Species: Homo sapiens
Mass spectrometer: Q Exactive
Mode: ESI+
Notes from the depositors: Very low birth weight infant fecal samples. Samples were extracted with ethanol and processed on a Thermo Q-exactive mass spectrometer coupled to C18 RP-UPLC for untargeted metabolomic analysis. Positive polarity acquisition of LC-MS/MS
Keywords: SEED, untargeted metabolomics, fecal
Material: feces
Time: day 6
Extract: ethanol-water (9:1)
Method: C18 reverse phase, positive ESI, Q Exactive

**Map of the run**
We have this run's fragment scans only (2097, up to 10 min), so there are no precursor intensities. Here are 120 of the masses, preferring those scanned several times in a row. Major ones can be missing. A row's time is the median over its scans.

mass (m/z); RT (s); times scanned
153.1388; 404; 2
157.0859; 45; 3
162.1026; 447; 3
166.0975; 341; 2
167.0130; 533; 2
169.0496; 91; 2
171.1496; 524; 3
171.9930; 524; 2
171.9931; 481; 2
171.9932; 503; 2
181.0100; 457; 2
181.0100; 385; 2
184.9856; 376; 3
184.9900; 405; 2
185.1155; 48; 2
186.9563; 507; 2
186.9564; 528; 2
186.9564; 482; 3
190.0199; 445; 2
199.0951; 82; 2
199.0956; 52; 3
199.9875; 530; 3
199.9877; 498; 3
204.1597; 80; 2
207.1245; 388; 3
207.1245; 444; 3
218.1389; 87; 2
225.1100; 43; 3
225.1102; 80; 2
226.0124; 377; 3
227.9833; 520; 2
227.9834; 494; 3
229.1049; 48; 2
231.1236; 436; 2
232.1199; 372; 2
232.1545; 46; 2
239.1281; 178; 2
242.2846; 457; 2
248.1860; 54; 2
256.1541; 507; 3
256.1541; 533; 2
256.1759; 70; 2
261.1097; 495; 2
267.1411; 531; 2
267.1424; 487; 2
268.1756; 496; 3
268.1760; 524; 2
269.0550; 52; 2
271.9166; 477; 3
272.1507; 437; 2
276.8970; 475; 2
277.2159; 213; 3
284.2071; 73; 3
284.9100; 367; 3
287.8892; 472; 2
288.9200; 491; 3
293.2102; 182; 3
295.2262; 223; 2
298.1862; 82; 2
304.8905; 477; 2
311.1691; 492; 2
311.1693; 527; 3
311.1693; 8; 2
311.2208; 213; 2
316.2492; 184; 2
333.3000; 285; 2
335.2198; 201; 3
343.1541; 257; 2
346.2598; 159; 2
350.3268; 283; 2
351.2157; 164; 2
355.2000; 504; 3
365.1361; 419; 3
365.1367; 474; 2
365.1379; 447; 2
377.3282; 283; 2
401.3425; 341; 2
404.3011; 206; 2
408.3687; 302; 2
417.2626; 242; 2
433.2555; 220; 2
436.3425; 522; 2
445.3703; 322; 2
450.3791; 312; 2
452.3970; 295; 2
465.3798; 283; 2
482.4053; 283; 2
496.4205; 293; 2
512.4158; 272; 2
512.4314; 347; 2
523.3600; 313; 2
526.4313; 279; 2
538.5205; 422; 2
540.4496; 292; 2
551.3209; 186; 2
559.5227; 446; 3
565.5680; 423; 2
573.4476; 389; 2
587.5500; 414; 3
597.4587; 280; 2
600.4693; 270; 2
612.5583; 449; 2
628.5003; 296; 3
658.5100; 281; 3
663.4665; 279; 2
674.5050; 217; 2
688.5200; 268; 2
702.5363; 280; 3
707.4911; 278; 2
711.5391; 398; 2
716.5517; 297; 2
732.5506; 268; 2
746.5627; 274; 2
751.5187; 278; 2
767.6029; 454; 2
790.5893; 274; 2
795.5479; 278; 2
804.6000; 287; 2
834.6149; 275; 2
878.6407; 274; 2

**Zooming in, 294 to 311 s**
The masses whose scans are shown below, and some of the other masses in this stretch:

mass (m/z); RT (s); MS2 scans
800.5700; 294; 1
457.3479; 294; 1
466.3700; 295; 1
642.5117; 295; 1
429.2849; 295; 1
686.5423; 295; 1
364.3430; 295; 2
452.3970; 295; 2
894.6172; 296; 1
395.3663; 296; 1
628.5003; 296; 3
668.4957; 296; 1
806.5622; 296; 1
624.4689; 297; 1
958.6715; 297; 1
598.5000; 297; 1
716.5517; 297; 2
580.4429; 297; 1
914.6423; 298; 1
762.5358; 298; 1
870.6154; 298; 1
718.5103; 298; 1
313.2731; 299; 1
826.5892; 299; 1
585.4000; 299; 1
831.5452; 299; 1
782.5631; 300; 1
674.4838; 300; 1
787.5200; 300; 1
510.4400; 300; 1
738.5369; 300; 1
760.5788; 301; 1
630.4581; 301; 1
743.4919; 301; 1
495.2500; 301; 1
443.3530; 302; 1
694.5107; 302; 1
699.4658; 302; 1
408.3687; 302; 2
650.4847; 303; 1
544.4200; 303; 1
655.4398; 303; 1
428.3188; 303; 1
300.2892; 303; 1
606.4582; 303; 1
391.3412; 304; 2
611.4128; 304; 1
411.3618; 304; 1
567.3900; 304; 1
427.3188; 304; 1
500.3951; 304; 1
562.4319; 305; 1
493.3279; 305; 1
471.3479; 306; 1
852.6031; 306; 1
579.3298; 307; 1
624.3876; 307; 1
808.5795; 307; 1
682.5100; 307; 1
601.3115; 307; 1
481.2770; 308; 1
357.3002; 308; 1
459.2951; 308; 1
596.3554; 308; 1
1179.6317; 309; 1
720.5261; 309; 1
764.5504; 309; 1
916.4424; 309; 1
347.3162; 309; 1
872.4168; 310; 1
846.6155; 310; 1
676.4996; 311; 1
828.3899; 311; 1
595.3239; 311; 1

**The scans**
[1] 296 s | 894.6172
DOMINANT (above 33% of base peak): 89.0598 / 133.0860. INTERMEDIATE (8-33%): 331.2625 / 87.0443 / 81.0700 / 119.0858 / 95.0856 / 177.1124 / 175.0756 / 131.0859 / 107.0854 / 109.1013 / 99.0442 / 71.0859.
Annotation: By mass alone: 131.0859 C10H11+, 119.0858 C9H11+, 109.1013 C8H13+, 107.0854 C8H11+, 95.0856 C7H11+, 89.0598 C4H9O2+, 87.0443 C4H7O2+, 81.0700 C6H9+, 71.0859 C5H11+. Commonly read as 89.0598 (polyethylene glycol unit), though other structures fit.

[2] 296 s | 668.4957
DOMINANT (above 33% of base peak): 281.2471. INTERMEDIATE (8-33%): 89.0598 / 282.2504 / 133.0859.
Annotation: Likely formula C34H66O11 ([M+NH4]+, ion C34H70NO11+). (p = 0.93).
Peak formulas, by exact mass: 89.0598 C4H9O2+; 281.2471 C18H33O2+

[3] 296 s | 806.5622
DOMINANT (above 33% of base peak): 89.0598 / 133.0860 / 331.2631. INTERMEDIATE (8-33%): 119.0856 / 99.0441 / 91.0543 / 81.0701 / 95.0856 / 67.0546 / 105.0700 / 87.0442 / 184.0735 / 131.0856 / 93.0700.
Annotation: By mass alone: 131.0856 C10H11+, 119.0856 C9H11+, 105.0700 C8H9+, 95.0856 C7H11+, 93.0700 C7H9+, 91.0543 C7H7+, 89.0598 C4H9O2+, 87.0442 C4H7O2+, 81.0701 C6H9+, 67.0546 C5H7+. Commonly read as 91.0543 (benzyl or tropylium), 89.0598 (polyethylene glycol unit), though other structures fit.

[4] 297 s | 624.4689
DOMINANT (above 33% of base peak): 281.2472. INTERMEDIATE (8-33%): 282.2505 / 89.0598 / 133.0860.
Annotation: Likely formula C32H62O10 ([M+NH4]+, ion C32H66NO10+). (p = 0.98).
Peak formulas, by exact mass: 89.0598 C4H9O2+; 281.2472 C18H33O2+
Ranked candidates for C32H62O10 [M+NH4]+: CCCCCCC=CCCCCCCCC(=O)OCCOCCOCCOCCOCCOCCOCCOCCO (in silico) 18%; something else 82%

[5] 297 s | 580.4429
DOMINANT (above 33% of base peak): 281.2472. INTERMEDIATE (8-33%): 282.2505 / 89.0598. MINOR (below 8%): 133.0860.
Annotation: Likely formula C30H58O9 ([M+NH4]+, ion C30H62NO9+). (p = 0.89).
Peak formulas, by exact mass: 89.0598 C4H9O2+; 281.2472 C18H33O2+
Ranked candidates for C30H58O9 [M+NH4]+: CCCCCCC=CCCCCCCCC(=O)OCCOCCOCCOCCOCCOCCOCCO (in silico) 20%; something else 80%

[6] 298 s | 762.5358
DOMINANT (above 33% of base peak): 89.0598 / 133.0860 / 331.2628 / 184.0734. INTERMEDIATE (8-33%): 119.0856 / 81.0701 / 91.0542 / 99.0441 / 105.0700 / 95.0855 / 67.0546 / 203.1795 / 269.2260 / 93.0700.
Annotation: By mass alone: 119.0856 C9H11+, 105.0700 C8H9+, 95.0855 C7H11+, 93.0700 C7H9+, 91.0542 C7H7+, 89.0598 C4H9O2+, 81.0701 C6H9+, 67.0546 C5H7+. Commonly read as 91.0542 (benzyl or tropylium), 89.0598 (polyethylene glycol unit), though other structures fit.

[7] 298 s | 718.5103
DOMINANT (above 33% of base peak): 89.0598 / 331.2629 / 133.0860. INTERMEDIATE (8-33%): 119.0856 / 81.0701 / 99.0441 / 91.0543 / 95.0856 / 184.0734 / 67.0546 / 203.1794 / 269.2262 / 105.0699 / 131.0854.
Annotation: Likely formula C38H68O11 ([M+NH4]+, ion C38H72NO11+). (p = 0.77).
Peak formulas, by exact mass: 67.0546 C5H7+; 81.0701 C6H9+; 91.0543 C7H7+; 95.0856 C7H11+; 99.0441 C5H7O2+; 105.0699 C8H9+; 119.0856 C9H11+; 131.0854 C10H11+; 203.1794 C15H23+; 269.2262 C20H29+; 331.2629 C22H35O2+
Ranked candidates for C38H68O11 [M+NH4]+: CCCCCC=CCC=CCC=CCC=CCCCC(=O)OCCOCCOCCOCCOCCOCCOCCOCCOCCO (in silico) 18%; something else 82%

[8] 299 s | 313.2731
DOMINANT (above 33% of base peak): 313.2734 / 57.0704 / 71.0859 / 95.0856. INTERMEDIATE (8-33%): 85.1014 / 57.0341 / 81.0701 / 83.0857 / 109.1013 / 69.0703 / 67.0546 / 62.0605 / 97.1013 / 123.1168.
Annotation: Ion formula C19H37O3+; adduct and structure open. (p = 1.00).
Peak formulas, by exact mass: 57.0341 C3H5O+; 57.0704 C4H9+; 67.0546 C5H7+; 69.0703 C5H9+; 71.0859 C5H11+; 81.0701 C6H9+; 83.0857 C6H11+; 85.1014 C6H13+; 95.0856 C7H11+; 97.1013 C7H13+; 109.1013 C8H13+; 123.1168 C9H15+; 313.2734 precursor

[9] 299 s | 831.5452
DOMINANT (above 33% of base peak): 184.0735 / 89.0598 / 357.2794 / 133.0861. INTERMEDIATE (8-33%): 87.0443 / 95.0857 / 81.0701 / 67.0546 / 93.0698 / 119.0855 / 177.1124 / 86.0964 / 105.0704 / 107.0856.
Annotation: By mass alone: 119.0855 C9H11+, 107.0856 C8H11+, 105.0704 C8H9+, 95.0857 C7H11+, 93.0698 C7H9+, 89.0598 C4H9O2+, 87.0443 C4H7O2+, 86.0964 C5H12N+, 81.0701 C6H9+, 67.0546 C5H7+. Commonly read as 89.0598 (polyethylene glycol unit), though other structures fit.

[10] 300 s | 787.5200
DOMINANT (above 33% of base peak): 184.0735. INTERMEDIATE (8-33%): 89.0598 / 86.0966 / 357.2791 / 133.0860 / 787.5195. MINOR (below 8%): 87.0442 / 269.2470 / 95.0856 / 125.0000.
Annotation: By mass alone: 89.0598 C4H9O2+, 87.0442 C4H7O2+, 86.0966 C5H12N+. Commonly read as 89.0598 (polyethylene glycol unit), though other structures fit.

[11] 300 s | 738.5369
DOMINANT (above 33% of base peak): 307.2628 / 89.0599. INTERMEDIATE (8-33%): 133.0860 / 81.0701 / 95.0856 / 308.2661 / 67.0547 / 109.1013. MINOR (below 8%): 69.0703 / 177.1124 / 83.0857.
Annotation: Tentatively CCCCCC=CCC=CCCCCCCCC(=O)OCCOCCOCCOCCOCCOCCOCCOCCOCCOCCO or a related isomer (C38H72O12, [M+NH4]+). (p = 0.67).
Peak formulas, by exact mass: 67.0547 C5H7+; 69.0703 C5H9+; 81.0701 C6H9+; 83.0857 C6H11+; 89.0599 C4H9O2+; 95.0856 C7H11+; 109.1013 C8H13+; 177.1124 C8H17O4+; 307.2628 C20H35O2+

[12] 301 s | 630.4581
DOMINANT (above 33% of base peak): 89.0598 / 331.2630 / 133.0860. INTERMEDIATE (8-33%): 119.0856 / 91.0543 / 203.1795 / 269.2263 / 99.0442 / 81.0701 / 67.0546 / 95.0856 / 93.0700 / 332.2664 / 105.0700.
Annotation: Likely formula C34H60O9 ([M+NH4]+, ion C34H64NO9+). (p = 0.96).
Peak formulas, by exact mass: 67.0546 C5H7+; 81.0701 C6H9+; 91.0543 C7H7+; 93.0700 C7H9+; 95.0856 C7H11+; 99.0442 C5H7O2+; 105.0700 C8H9+; 119.0856 C9H11+; 203.1795 C15H23+; 269.2263 C20H29+; 331.2630 C22H35O2+
Ranked candidates for C34H60O9 [M+NH4]+: CCCCCC=CCC=CCC=CCC=CCCCC(=O)OCCOCCOCCOCCOCCOCCOCCO (in silico) 18%; something else 82%

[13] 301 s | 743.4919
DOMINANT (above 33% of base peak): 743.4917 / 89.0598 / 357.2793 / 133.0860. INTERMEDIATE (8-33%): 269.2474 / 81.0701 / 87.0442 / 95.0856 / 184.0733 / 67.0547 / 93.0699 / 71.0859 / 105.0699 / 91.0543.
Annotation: Appears at about the same time as scan 11, and together they fit one molecule, C38H72O12, as [M+NH4]+ there and [M+Na]+ here. Tentatively CCCCCC=CCC=CCCCCCCCC(=O)OCCOCCOCCOCCOCCOCCOCCOCCOCCOCCO or a related isomer (C38H72O12, [M+Na]+). Another ion of the same compound would help confirm this. (p = 0.60).
Peak formulas, by exact mass: 67.0547 C5H7+; 71.0859 C5H11+; 81.0701 C6H9+; 87.0442 C4H7O2+; 89.0598 C4H9O2+; 91.0543 C7H7+; 93.0699 C7H9+; 95.0856 C7H11+; 105.0699 C8H9+; 269.2474 C17H33O2+; 357.2793 C24H37O2+; 743.4917 precursor

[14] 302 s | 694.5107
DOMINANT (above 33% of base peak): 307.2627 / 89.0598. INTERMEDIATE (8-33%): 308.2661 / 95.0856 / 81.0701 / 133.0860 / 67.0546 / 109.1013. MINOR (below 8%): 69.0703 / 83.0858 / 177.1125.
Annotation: Likely formula C36H68O11 ([M+NH4]+, ion C36H72NO11+). (p = 0.92).
Peak formulas, by exact mass: 67.0546 C5H7+; 69.0703 C5H9+; 81.0701 C6H9+; 83.0858 C6H11+; 89.0598 C4H9O2+; 95.0856 C7H11+; 109.1013 C8H13+; 177.1125 C8H17O4+; 307.2627 C20H35O2+
Ranked candidates for C36H68O11 [M+NH4]+: CCCCCC=CCC=CCCCCCCCC(=O)OCCOCCOCCOCCOCCOCCOCCOCCOCCO (in silico) 22%; something else 78%

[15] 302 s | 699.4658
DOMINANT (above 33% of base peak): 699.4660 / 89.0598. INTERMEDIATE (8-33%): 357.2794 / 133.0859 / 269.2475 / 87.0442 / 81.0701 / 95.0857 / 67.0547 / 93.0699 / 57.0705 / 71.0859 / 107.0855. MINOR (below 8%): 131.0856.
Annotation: Comes out with scan 14, and the two masses fit one molecule, C36H68O11, as [M+NH4]+ there and [M+Na]+ here. The ion is then C36H68NaO11+.
Peak formulas, by exact mass: 57.0705 C4H9+; 67.0547 C5H7+; 71.0859 C5H11+; 81.0701 C6H9+; 87.0442 C4H7O2+; 89.0598 C4H9O2+; 93.0699 C7H9+; 95.0857 C7H11+; 107.0855 C8H11+; 131.0856 C10H11+; 269.2475 C17H33O2+; 357.2794 C24H37O2+; 699.4660 precursor

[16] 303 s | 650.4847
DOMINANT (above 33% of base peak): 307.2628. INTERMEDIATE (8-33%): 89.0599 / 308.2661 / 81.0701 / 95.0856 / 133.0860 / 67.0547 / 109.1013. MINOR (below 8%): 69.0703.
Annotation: Likely formula C34H64O10 ([M+NH4]+, ion C34H68NO10+). (p = 0.92).
Peak formulas, by exact mass: 67.0547 C5H7+; 69.0703 C5H9+; 81.0701 C6H9+; 95.0856 C7H11+; 109.1013 C8H13+; 307.2628 C20H35O2+
Ranked candidates for C34H64O10 [M+NH4]+: CCCCCC=CCC=CCCCCCCCC(=O)OCCOCCOCCOCCOCCOCCOCCOCCO (in silico) 19%; something else 81%

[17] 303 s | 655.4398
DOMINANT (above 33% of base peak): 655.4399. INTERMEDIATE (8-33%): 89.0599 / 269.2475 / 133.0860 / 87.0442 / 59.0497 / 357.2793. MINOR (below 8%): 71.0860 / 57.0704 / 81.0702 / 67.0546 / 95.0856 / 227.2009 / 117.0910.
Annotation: Appears at about the same time as scan 16, and together they fit one molecule, C34H64O10, as [M+NH4]+ there and [M+Na]+ here. That would make the ion C34H64NaO10+.
Peak formulas, by exact mass: 57.0704 C4H9+; 59.0497 C3H7O+; 67.0546 C5H7+; 71.0860 C5H11+; 81.0702 C6H9+; 87.0442 C4H7O2+; 95.0856 C7H11+; 117.0910 C6H13O2+; 227.2009 C14H27O2+; 269.2475 C17H33O2+; 357.2793 C24H37O2+; 655.4399 precursor

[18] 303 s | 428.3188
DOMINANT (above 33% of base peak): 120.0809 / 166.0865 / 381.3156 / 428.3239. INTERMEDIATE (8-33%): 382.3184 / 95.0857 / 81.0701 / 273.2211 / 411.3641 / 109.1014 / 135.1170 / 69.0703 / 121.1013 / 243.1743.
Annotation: C27H41NO3, [M+H]+: FA 18:2 amide of phenylalanine or an isomer (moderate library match).
Peak formulas, by exact mass: 69.0703 C5H9+; 81.0701 C6H9+; 95.0857 C7H11+; 109.1014 C8H13+; 120.0809 C8H10N+; 121.1013 C9H13+; 135.1170 C10H15+; 166.0865 C9H12NO2+

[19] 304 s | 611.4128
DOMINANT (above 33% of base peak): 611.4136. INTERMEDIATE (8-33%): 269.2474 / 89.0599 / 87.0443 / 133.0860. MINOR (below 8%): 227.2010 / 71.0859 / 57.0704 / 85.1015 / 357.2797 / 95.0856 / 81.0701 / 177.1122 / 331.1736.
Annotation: Likely formula C32H60O9 ([M+Na]+, ion C32H60NaO9+). Another ion of the same compound would help confirm this. (p = 0.84).
Peak formulas, by exact mass: 57.0704 C4H9+; 71.0859 C5H11+; 81.0701 C6H9+; 85.1015 C6H13+; 87.0443 C4H7O2+; 95.0856 C7H11+; 227.2010 C14H27O2+; 269.2474 C17H33O2+; 611.4136 precursor

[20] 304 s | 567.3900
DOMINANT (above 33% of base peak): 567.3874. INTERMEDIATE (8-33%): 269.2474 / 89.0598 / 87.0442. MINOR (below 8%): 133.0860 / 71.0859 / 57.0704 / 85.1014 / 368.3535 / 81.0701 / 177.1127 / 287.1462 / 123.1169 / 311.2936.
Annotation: Tentatively CCCCCC=CCC=CCCCCCCCC(=O)OCCOCCOCCOCCOCCOCCO or a related isomer (C30H56O8, [M+Na]+). Another ion of the same compound would help confirm this. (p = 0.52).
Peak formulas, by exact mass: 57.0704 C4H9+; 71.0859 C5H11+; 81.0701 C6H9+; 85.1014 C6H13+; 87.0442 C4H7O2+; 123.1169 C9H15+; 269.2474 C17H33O2+; 287.1462 C12H24NaO6+; 311.2936 C20H39O2+; 567.3874 precursor

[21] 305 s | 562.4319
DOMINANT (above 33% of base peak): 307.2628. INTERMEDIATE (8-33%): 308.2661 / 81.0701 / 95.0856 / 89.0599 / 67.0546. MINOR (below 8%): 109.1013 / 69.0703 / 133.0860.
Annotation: Comes out with scan 20, and the two masses fit one molecule, C30H56O8, as [M+Na]+ there and [M+NH4]+ here. Tentatively CCCCCC=CCC=CCCCCCCCC(=O)OCCOCCOCCOCCOCCOCCO or a related isomer (C30H56O8, [M+NH4]+). (p = 0.63).
Peak formulas, by exact mass: 67.0546 C5H7+; 69.0703 C5H9+; 81.0701 C6H9+; 95.0856 C7H11+; 109.1013 C8H13+; 307.2628 C20H35O2+

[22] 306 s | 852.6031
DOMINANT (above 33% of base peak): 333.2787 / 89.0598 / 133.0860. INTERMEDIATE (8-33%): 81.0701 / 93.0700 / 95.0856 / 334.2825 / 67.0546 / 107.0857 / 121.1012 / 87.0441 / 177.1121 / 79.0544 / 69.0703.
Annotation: By mass alone: 121.1012 C9H13+, 107.0857 C8H11+, 95.0856 C7H11+, 93.0700 C7H9+, 89.0598 C4H9O2+, 87.0441 C4H7O2+, 81.0701 C6H9+, 79.0544 C6H7+, 69.0703 C5H9+, 67.0546 C5H7+. Commonly read as 89.0598 (polyethylene glycol unit), though other structures fit.

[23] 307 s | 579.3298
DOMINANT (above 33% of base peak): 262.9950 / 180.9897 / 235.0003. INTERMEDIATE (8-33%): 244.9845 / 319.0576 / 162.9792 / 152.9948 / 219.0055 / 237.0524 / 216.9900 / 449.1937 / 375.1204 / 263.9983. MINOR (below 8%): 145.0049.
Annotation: Ion formula probably C28H52O10P+. (p = 0.67).
Peak formulas, by exact mass: 145.0049 C5H6O3P+; 152.9948 C3H6O5P+; 162.9792 C4H4O5P+; 180.9897 C4H6O6P+; 216.9900 C7H6O6P+; 219.0055 C7H8O6P+; 235.0003 C7H8O7P+; 237.0524 C8H14O6P+; 244.9845 C8H6O7P+; 262.9950 C8H8O8P+; 449.1937 C20H34O9P+

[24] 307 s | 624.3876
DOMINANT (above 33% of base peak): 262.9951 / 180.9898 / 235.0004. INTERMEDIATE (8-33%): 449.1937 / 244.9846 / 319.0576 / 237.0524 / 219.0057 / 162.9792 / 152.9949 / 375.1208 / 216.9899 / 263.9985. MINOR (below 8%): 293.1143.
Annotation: Ion formula probably C30H59NO10P+. (p = 0.67).
Peak formulas, by exact mass: 152.9949 C3H6O5P+; 162.9792 C4H4O5P+; 180.9898 C4H6O6P+; 216.9899 C7H6O6P+; 219.0057 C7H8O6P+; 235.0004 C7H8O7P+; 237.0524 C8H14O6P+; 244.9846 C8H6O7P+; 262.9951 C8H8O8P+; 293.1143 C12H22O6P+; 319.0576 C12H16O8P+

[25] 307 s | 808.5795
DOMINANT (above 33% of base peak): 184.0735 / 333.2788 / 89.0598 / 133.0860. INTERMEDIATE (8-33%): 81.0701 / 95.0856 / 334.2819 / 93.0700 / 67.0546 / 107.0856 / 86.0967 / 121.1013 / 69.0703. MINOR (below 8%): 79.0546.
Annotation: Ion formula probably C44H84NNaO8P+. (p = 0.68). Class: Glycerophospholipids. This scan alone may not settle the call.
Peak formulas, by exact mass: 67.0546 C5H7+; 69.0703 C5H9+; 79.0546 C6H7+; 81.0701 C6H9+; 86.0967 C5H12N+; 93.0700 C7H9+; 95.0856 C7H11+; 107.0856 C8H11+; 121.1013 C9H13+

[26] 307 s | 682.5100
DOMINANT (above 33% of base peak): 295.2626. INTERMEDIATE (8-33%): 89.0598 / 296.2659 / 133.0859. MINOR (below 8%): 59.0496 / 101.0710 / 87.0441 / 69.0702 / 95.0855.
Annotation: By mass alone: 101.0710 C4H9N2O+, 89.0598 C4H9O2+, 87.0441 C4H7O2+, 59.0496 C3H7O+. Commonly read as 89.0598 (polyethylene glycol unit), though other structures fit.

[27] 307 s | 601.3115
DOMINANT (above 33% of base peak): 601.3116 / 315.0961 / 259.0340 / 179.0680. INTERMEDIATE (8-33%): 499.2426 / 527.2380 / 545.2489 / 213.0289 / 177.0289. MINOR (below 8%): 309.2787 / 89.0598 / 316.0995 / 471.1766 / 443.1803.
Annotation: Likely formula C28H51O10P ([M+Na]+, ion C28H51NaO10P+). (p = 0.83).
Peak formulas, by exact mass: 89.0598 C4H9O2+; 177.0289 C4H11NaO4P+; 179.0680 C8H12NaO3+; 213.0289 C7H11NaO4P+; 259.0340 C8H13NaO6P+; 315.0961 C12H21NaO6P+; 443.1803 C19H33NaO8P+; 471.1766 C20H33NaO9P+; 499.2426 C23H41NaO8P+; 527.2380 C24H41NaO9P+ (C4H10O lost); 545.2489 C24H43NaO10P+ (C4H8 lost); 601.3116 precursor

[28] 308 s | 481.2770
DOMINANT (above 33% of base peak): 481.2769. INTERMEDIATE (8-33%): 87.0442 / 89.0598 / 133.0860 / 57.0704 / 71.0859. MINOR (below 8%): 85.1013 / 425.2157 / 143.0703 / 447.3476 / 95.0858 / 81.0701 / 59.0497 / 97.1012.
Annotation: Likely formula C24H42O8 ([M+Na]+, ion C24H42NaO8+). Another ion of the same compound would help confirm this. (p = 0.90).
Peak formulas, by exact mass: 57.0704 C4H9+; 59.0497 C3H7O+; 71.0859 C5H11+; 81.0701 C6H9+; 85.1013 C6H13+; 87.0442 C4H7O2+; 89.0598 C4H9O2+; 95.0858 C7H11+; 97.1012 C7H13+; 143.0703 C7H11O3+; 425.2157 C20H34NaO8+ (C4H8 lost); 481.2769 precursor

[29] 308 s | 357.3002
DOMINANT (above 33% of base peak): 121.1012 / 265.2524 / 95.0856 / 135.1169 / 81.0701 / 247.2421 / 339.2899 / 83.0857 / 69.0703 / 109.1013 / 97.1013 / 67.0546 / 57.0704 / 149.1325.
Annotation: Lipid MG 18:1 (C21H40O4, [M+H]+); chains and positions are not fixed. (p = 0.96).
Peak formulas, by exact mass: 57.0704 C4H9+; 67.0546 C5H7+; 69.0703 C5H9+; 81.0701 C6H9+; 83.0857 C6H11+; 95.0856 C7H11+; 97.1013 C7H13+; 109.1013 C8H13+; 121.1012 C9H13+; 135.1169 C10H15+; 149.1325 C11H17+; 247.2421 C18H31+; 265.2524 C18H33O+ (C3H8O3 lost); 339.2899 C21H39O3+ (H2O lost)

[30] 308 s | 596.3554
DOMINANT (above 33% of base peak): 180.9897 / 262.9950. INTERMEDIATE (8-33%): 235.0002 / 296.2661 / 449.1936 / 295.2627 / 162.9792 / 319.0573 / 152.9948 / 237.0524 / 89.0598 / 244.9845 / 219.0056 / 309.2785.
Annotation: Elutes with scan 27, and the two masses fit one molecule, C28H51O10P, as [M+Na]+ there and [M+NH4]+ here. The ion is then C28H55NO10P+.
Peak formulas, by exact mass: 89.0598 C4H9O2+; 152.9948 C3H6O5P+; 162.9792 C4H4O5P+; 180.9897 C4H6O6P+; 219.0056 C7H8O6P+; 235.0002 C7H8O7P+; 237.0524 C8H14O6P+; 244.9845 C8H6O7P+; 262.9950 C8H8O8P+; 295.2627 C19H35O2+; 309.2785 C20H37O2+; 319.0573 C12H16O8P+
Ranked candidates for C28H51O10P [M+NH4]+: CCCCOC(=O)CC(C(=O)OCCCC)P(=O)(OCCCC)C(CC(=O)OCCCC)C(=O)OCCCC (in silico) 16%; something else 84%

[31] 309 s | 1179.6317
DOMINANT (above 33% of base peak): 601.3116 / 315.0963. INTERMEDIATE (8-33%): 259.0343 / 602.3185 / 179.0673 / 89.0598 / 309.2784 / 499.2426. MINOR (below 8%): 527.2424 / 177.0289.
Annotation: Comes out with scan 27, and the two masses fit one molecule, C28H51O10P, as [M+Na]+ there and [2M+Na]+ here. The ion is then C56H102NaO20P2+.

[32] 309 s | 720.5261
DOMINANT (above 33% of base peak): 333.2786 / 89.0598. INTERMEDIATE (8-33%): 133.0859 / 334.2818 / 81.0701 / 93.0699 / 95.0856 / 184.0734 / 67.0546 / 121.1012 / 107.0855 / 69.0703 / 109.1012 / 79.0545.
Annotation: By mass alone: 121.1012 C9H13+, 109.1012 C8H13+, 107.0855 C8H11+, 95.0856 C7H11+, 93.0699 C7H9+, 89.0598 C4H9O2+, 81.0701 C6H9+, 79.0545 C6H7+, 69.0703 C5H9+, 67.0546 C5H7+. Commonly read as 89.0598 (polyethylene glycol unit), though other structures fit. Formula candidates: C38H74NO11+, score 0.20.

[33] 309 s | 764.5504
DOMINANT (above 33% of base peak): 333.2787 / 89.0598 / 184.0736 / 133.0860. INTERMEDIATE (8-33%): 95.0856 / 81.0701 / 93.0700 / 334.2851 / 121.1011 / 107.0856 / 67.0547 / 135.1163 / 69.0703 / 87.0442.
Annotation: By mass alone: 135.1163 C10H15+, 121.1011 C9H13+, 107.0856 C8H11+, 95.0856 C7H11+, 93.0700 C7H9+, 89.0598 C4H9O2+, 87.0442 C4H7O2+, 81.0701 C6H9+, 69.0703 C5H9+, 67.0547 C5H7+. Commonly read as 89.0598 (polyethylene glycol unit), though other structures fit.

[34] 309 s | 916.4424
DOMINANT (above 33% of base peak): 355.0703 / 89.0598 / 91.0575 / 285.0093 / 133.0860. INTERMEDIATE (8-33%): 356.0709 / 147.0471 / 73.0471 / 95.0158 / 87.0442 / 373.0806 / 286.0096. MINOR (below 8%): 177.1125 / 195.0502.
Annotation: By mass alone: 89.0598 C4H9O2+, 87.0442 C4H7O2+. Commonly read as 89.0598 (polyethylene glycol unit), though other structures fit.

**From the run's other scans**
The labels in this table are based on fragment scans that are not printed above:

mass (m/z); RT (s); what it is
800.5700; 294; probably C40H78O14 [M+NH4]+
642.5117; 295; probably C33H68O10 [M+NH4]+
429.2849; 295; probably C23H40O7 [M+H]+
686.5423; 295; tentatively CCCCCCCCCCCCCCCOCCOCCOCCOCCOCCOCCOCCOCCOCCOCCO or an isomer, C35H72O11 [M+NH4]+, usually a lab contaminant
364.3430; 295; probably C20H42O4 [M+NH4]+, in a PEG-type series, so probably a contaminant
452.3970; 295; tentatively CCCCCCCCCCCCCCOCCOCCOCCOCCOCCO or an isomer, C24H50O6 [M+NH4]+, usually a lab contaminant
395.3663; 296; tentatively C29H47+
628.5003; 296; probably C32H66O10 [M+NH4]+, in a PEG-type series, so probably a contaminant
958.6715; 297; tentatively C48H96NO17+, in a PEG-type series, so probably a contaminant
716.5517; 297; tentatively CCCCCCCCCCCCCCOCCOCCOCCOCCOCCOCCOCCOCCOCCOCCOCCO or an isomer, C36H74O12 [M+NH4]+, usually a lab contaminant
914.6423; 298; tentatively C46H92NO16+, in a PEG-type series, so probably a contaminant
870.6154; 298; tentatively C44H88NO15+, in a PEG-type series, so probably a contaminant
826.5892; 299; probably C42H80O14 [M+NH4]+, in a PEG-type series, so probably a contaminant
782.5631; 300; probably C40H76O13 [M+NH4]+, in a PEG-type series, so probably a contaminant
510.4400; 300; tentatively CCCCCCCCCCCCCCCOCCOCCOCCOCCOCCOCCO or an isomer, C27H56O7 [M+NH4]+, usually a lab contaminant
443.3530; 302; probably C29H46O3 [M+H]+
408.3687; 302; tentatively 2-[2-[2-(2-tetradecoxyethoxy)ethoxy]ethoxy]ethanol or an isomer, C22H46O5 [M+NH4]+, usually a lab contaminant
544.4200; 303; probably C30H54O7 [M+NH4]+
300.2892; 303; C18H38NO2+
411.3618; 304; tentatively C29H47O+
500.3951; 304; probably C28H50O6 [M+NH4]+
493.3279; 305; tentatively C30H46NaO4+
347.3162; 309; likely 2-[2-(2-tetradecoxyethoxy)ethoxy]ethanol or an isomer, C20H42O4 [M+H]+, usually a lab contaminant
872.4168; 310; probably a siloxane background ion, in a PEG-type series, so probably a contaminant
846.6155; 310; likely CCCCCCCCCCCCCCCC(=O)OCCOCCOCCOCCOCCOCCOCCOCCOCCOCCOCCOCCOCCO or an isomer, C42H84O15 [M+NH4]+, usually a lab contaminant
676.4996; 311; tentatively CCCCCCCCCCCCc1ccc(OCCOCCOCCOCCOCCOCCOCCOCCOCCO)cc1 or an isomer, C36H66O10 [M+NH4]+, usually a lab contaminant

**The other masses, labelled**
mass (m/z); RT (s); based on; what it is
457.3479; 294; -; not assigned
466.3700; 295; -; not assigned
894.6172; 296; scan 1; not assigned
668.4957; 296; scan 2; probably C34H66O11 [M+NH4]+
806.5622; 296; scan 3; not assigned
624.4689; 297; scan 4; probably C32H62O10 [M+NH4]+
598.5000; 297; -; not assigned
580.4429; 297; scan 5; probably C30H58O9 [M+NH4]+
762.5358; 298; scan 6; not assigned
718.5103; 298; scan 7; probably C38H68O11 [M+NH4]+
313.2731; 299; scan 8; C19H37O3+
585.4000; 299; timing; probably [M+Na]+ of the molecule that gives 580.4429 (C30H58O9)
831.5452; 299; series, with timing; probably [M+Na]+ of the molecule that gives 826.5892 (C42H80O14), in a PEG-type series, so probably a contaminant
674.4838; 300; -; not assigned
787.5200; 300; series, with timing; probably [M+Na]+ of the molecule that gives 782.5631 (C40H76O13), in a PEG-type series, so probably a contaminant
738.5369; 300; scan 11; tentatively CCCCCC=CCC=CCCCCCCCC(=O)OCCOCCOCCOCCOCCOCCOCCOCCOCCOCCO or an isomer, C38H72O12 [M+NH4]+, usually a lab contaminant
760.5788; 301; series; likely a PEG-type polymer or detergent, in a series with steps of C2H4O
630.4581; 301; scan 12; probably C34H60O9 [M+NH4]+
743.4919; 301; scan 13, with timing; probably [M+Na]+ of the molecule that gives 738.5369 (C38H72O12), usually a lab contaminant
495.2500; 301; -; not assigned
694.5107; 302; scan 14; probably C36H68O11 [M+NH4]+, in a PEG-type series, so probably a contaminant
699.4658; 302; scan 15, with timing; probably [M+Na]+ of the molecule that gives 694.5107 (C36H68O11), in a PEG-type series, so probably a contaminant
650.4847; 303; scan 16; probably C34H64O10 [M+NH4]+, in a PEG-type series, so probably a contaminant
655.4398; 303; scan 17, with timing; probably [M+Na]+ of the molecule that gives 650.4847 (C34H64O10), in a PEG-type series, so probably a contaminant
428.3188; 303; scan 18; tentatively FA 18:2 amide of phenylalanine or an isomer, C27H41NO3 [M+H]+
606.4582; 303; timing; probably [M+NH4]+ of the molecule that gives 611.4128 (C32H60O9), in a PEG-type series, so probably a contaminant
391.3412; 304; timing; probably [M+H]+ of the molecule that gives 408.3687 (C22H46O5), usually a lab contaminant
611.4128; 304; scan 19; probably C32H60O9 [M+Na]+, in a PEG-type series, so probably a contaminant
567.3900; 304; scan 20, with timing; probably [M+Na]+ of the molecule that gives 562.4319 (tentatively CCCCCC=CCC=CCCCCCCCC(=O)OCCOCCOCCOCCOCCOCCO or an isomer), usually a lab contaminant
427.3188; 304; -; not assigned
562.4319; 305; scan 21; tentatively CCCCCC=CCC=CCCCCCCCC(=O)OCCOCCOCCOCCOCCOCCO or an isomer, C30H56O8 [M+NH4]+, usually a lab contaminant
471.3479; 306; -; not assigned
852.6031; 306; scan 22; not assigned
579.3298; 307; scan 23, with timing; probably [M+H]+ of the molecule that gives 596.3554 (C28H51O10P)
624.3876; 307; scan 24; tentatively C30H59NO10P+
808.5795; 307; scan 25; tentatively C44H84NNaO8P+
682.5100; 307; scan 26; not assigned
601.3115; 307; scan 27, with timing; probably [M+Na]+ of the molecule that gives 596.3554 (C28H51O10P)
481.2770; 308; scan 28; probably C24H42O8 [M+Na]+
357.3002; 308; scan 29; MG 18:1, C21H40O4 [M+H]+
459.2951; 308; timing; probably [M+H]+ of the molecule that gives 481.2770 (C24H42O8)
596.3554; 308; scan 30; probably C28H51O10P [M+NH4]+
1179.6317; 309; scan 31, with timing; probably [2M+Na]+ of the molecule that gives 596.3554 (C28H51O10P)
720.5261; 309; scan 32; not assigned
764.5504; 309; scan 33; not assigned
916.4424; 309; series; likely a PEG-type polymer or detergent, in a series with steps of C2H4O
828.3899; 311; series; likely a PEG-type polymer or detergent, in a series with steps of C2H4O
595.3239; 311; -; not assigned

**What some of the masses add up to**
- At 297 s, 2 masses probably come from one molecule, C30H58O9: 580.4429 [M+NH4]+ and 585.4000 [M+Na]+.
- At 299 s, 2 masses probably come from one molecule, C42H80O14, in a PEG-type series, so probably a contaminant: 826.5892 [M+NH4]+ and 831.5452 [M+Na]+.
- At 300 s, 2 masses probably come from one molecule, C40H76O13, in a PEG-type series, so probably a contaminant: 782.5631 [M+NH4]+ and 787.5200 [M+Na]+.
- At 300 s, 2 masses probably come from one molecule, tentatively CCCCCC=CCC=CCCCCCCCC(=O)OCCOCCOCCOCCOCCOCCOCCOCCOCCOCCO or an isomer (C38H72O12), usually a lab contaminant: 738.5369 [M+NH4]+ and 743.4919 [M+Na]+.
- At 302 s, 2 masses probably come from one molecule, C36H68O11, in a PEG-type series, so probably a contaminant: 694.5107 [M+NH4]+ and 699.4658 [M+Na]+.
- At 302 s, 2 masses probably come from one molecule, tentatively 2-[2-[2-(2-tetradecoxyethoxy)ethoxy]ethoxy]ethanol or an isomer (C22H46O5), usually a lab contaminant: 408.3687 [M+NH4]+ and 391.3412 [M+H]+.
- At 303 s, 2 masses probably come from one molecule, C34H64O10, in a PEG-type series, so probably a contaminant: 650.4847 [M+NH4]+ and 655.4398 [M+Na]+.
- At 304 s, 2 masses probably come from one molecule, C32H60O9, in a PEG-type series, so probably a contaminant: 611.4128 [M+Na]+ and 606.4582 [M+NH4]+.
- At 305 s, 2 masses probably come from one molecule, tentatively CCCCCC=CCC=CCCCCCCCC(=O)OCCOCCOCCOCCOCCOCCO or an isomer (C30H56O8), usually a lab contaminant: 562.4319 [M+NH4]+ and 567.3900 [M+Na]+.
- At 308 s, 2 masses probably come from one molecule, C24H42O8: 481.2770 [M+Na]+ and 459.2951 [M+H]+.
- At 308 s, 4 masses probably come from one molecule, C28H51O10P: 596.3554 [M+NH4]+, 579.3298 [M+H]+, 601.3115 [M+Na]+ and 1179.6317 [2M+Na]+.